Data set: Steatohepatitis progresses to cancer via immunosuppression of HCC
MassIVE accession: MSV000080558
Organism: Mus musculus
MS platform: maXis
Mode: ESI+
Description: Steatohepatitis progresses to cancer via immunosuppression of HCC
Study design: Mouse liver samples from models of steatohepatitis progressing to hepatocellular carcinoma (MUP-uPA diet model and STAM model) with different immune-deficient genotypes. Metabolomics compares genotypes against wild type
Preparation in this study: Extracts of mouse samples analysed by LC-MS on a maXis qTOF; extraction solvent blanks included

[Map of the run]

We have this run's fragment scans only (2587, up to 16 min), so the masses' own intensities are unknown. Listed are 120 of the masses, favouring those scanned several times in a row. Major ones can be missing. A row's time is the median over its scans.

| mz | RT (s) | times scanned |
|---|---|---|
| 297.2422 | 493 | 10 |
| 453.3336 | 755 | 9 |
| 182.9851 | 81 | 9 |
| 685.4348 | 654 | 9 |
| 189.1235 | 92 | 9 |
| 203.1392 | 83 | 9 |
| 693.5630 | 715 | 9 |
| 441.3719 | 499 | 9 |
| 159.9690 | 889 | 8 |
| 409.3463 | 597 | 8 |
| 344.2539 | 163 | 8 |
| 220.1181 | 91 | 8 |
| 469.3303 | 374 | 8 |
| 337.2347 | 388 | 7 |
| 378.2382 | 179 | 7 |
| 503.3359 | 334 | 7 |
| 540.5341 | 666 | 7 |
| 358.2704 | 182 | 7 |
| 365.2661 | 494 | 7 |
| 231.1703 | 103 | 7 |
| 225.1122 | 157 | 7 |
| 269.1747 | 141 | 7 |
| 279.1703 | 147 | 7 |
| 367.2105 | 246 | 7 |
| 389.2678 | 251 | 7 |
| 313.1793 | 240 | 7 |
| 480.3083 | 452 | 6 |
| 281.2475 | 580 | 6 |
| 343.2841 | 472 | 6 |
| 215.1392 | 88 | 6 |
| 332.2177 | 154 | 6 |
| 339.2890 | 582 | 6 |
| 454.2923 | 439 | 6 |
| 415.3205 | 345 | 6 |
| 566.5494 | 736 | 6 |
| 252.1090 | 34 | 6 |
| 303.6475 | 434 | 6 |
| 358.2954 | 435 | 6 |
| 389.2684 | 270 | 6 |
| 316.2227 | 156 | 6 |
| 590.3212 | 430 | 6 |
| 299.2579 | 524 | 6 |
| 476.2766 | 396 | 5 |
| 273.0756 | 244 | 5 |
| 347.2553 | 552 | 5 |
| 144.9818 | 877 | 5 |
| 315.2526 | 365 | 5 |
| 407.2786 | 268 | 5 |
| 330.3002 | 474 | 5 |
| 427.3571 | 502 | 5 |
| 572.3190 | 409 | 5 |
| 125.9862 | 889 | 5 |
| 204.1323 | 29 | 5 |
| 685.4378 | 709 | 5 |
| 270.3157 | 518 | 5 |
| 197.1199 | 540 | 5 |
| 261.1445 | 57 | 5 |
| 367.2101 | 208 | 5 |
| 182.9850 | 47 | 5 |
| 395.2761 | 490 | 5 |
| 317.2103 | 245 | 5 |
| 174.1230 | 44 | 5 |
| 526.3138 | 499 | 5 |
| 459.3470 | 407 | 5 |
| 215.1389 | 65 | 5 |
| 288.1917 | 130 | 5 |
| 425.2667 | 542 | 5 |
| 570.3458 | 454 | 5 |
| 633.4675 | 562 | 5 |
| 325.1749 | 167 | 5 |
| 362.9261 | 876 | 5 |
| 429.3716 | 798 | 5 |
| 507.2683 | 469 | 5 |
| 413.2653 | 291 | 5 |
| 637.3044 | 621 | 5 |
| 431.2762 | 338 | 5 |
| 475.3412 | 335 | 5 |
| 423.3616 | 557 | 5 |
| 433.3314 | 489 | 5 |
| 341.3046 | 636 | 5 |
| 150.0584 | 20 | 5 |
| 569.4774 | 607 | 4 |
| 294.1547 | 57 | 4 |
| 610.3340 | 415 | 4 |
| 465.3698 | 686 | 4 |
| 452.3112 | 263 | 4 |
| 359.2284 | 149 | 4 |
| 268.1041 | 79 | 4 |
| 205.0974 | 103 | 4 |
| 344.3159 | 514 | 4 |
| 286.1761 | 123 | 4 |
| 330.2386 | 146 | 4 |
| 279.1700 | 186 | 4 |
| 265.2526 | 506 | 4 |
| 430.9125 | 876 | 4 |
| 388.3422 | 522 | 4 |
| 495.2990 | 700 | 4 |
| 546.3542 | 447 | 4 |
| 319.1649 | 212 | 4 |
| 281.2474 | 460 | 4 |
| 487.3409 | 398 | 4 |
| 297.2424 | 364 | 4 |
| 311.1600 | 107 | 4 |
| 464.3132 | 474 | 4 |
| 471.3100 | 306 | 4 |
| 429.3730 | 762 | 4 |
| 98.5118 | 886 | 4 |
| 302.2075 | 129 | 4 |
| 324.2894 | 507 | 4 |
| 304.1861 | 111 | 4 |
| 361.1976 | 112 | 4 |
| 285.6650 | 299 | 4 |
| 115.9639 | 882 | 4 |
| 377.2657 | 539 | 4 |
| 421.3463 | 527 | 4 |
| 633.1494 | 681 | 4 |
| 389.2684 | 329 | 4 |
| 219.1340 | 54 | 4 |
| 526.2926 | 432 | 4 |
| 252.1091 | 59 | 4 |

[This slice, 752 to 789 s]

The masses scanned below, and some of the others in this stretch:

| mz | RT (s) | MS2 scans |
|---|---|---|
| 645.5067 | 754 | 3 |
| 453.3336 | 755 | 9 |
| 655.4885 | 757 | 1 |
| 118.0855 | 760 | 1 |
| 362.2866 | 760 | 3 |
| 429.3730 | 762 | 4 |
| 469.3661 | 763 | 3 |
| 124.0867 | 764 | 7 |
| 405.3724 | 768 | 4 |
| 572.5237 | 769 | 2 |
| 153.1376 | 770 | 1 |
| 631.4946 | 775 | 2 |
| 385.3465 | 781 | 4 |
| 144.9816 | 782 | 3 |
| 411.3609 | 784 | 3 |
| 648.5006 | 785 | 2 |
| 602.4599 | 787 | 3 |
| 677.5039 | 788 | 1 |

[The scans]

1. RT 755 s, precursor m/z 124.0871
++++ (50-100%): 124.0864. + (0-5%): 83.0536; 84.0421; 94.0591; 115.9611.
C6H10N3+; most likely C6H9N3 as [M+H]+. No structure assigned.

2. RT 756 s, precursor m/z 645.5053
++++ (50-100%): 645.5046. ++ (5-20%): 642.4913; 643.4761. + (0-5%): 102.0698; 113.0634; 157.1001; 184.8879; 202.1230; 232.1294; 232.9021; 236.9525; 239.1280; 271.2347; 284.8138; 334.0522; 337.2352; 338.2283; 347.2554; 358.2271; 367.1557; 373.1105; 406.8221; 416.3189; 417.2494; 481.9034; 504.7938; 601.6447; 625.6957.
Best ion formula, uncertain: C40H69O6+. A better scan would help confirm this.

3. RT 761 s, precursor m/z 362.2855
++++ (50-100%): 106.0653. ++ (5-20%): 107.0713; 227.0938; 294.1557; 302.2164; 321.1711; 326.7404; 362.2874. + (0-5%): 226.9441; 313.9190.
Small ions: 106.0653 C7H8N+. Formula candidates: C26H36N+, score 0.12.

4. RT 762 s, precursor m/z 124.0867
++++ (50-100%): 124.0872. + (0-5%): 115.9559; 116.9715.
Best ion formula, uncertain: C6H10N3+. A better scan would help confirm this.

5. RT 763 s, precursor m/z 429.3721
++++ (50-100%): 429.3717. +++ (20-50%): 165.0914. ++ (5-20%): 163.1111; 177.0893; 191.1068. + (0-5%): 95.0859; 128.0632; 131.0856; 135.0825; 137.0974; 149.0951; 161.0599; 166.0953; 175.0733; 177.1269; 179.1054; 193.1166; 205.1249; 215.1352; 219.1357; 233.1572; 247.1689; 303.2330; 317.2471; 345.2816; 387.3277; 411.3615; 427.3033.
Composition C29H49O2+; not identified further. A better scan would help confirm this. Estimated probability 0.96.
Assigned peaks: 429.3717: precursor; 411.3615: C29H47O+; 387.3277: C26H43O2+; 317.2471: C21H33O2+; 303.2330: C20H31O2+; 247.1689: C16H23O2+; 191.1068: C12H15O2+; 177.1269: C12H17O+; 165.0914: C10H13O2+; 163.1111: C11H15O+; 161.0599: C10H9O2+; 149.0951: C10H13O+; 95.0859: C7H11+

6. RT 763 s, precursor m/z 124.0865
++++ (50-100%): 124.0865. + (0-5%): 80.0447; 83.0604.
Composition C6H10N3+; not identified further. A better scan would help confirm this. Estimated probability 0.98.
Assigned peaks: 124.0865: precursor; 83.0604: C4H7N2+

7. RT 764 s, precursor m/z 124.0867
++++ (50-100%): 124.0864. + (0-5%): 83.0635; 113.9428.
Composition C6H10N3+; not identified further. A better scan would help confirm this.

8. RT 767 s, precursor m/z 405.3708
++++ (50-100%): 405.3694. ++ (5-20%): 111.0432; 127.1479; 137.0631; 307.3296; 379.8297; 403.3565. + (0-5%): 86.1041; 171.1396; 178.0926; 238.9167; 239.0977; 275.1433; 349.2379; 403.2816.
Small ions: 127.1479 C9H19+. Formula candidates: C27H49O2+, score 0.13.

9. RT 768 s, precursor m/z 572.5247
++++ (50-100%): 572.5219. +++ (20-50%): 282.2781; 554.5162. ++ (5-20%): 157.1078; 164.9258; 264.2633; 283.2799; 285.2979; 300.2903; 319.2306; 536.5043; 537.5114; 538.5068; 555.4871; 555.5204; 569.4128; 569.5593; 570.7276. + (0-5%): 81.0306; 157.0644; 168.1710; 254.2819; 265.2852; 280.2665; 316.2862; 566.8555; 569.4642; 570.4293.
Likely the lipid Cer 34:0;O4 (C34H69NO5, [M+H]+).

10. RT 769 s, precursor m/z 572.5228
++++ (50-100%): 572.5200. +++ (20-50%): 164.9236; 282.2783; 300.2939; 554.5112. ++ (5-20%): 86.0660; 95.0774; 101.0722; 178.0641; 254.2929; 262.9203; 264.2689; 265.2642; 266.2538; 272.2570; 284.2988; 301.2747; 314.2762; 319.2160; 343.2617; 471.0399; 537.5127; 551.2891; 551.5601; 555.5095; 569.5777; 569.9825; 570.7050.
Mass differences fit H2O to 554.5112.

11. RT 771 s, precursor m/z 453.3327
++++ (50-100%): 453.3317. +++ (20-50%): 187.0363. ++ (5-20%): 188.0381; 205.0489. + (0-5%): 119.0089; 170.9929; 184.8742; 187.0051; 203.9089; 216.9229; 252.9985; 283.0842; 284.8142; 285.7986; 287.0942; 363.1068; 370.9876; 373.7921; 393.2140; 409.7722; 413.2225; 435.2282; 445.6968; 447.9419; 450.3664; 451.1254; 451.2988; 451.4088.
Formula candidates: C23H50O6P+, score 0.10.

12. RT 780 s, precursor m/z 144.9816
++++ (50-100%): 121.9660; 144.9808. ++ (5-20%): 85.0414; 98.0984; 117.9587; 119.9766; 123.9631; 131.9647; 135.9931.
Likely inorganic or metal-containing ion. Estimated probability 0.80.

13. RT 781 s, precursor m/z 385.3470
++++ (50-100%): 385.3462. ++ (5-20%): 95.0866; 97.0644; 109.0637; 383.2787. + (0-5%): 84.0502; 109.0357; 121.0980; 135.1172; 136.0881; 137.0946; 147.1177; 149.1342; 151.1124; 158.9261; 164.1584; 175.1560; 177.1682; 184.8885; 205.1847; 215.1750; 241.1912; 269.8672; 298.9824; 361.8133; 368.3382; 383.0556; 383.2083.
Best ion formula, uncertain: C27H45O+.

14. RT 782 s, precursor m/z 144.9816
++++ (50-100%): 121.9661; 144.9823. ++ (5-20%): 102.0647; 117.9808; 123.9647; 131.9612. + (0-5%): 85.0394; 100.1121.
Likely inorganic or metal-containing ion. Estimated probability 0.80.

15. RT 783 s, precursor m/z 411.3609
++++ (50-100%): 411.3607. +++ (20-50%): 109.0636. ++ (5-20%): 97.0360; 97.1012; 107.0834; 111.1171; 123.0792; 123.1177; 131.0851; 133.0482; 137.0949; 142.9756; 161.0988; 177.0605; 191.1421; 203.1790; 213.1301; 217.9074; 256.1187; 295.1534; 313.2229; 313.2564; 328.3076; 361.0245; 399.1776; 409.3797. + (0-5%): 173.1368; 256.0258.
Best ion formula, uncertain: C29H47O+. A better scan would help confirm this.

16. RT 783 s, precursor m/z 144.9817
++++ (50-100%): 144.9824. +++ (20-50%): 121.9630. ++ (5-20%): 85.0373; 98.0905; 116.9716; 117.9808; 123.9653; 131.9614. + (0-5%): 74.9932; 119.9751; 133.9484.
Likely inorganic or metal-containing ion. Estimated probability 0.80.

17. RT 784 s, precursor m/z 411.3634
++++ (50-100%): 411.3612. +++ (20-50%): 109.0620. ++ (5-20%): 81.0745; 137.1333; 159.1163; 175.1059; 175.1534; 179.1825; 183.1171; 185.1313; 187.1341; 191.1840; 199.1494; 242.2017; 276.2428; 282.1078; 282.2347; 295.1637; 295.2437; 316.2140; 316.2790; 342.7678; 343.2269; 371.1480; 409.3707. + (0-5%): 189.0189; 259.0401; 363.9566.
Best ion formula, uncertain: C29H47O+. A better scan would help confirm this.

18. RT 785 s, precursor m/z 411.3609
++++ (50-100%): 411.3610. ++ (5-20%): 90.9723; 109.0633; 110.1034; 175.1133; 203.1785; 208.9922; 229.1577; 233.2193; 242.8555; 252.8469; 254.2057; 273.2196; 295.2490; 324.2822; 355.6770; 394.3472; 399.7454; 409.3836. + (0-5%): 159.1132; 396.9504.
Best ion formula, uncertain: C29H47O+. A better scan would help confirm this.

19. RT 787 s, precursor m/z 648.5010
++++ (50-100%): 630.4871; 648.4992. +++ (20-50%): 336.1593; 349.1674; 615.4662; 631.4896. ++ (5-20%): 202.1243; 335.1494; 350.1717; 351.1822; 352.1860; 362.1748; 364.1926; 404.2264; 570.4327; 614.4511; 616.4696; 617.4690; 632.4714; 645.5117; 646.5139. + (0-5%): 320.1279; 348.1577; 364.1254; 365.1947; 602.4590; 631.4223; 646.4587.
Best ion formula, uncertain: C42H66NO4+. Estimated probability 0.57.
Assigned peaks: 648.4992: precursor; 630.4871: C42H64NO3+; 616.4696: C41H62NO3+; 615.4662: C41H61NO3+•; 602.4590: C40H60NO3+; 570.4327: C39H56NO2+; 364.1926: C23H26NO3+; 351.1822: C22H25NO3+•; 349.1674: C22H23NO3+•; 348.1577: C22H22NO3+; 336.1593: C21H22NO3+; 320.1279: C20H18NO3+

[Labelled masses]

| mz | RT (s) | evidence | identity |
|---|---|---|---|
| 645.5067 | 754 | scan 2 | tentatively C40H69O6+ |
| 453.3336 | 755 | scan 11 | unlabelled |
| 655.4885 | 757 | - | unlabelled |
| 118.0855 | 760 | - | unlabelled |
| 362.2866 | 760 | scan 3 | unlabelled |
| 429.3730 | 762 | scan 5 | probably C29H49O2+ |
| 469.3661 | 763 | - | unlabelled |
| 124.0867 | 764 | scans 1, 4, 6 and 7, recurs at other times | probably C6H9N3 [M+H]+ (perhaps background, or a peak's tail) |
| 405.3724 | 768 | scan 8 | unlabelled |
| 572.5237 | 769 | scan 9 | likely Cer 34:0;O4, C34H69NO5 [M+H]+ |
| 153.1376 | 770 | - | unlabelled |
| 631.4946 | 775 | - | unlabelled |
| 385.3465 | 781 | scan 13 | tentatively C27H45O+ |
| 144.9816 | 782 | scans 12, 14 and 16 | probably an inorganic or metal-containing ion |
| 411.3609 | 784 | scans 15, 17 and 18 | tentatively C29H47O+ |
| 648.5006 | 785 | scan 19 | tentatively C42H66NO4+ |
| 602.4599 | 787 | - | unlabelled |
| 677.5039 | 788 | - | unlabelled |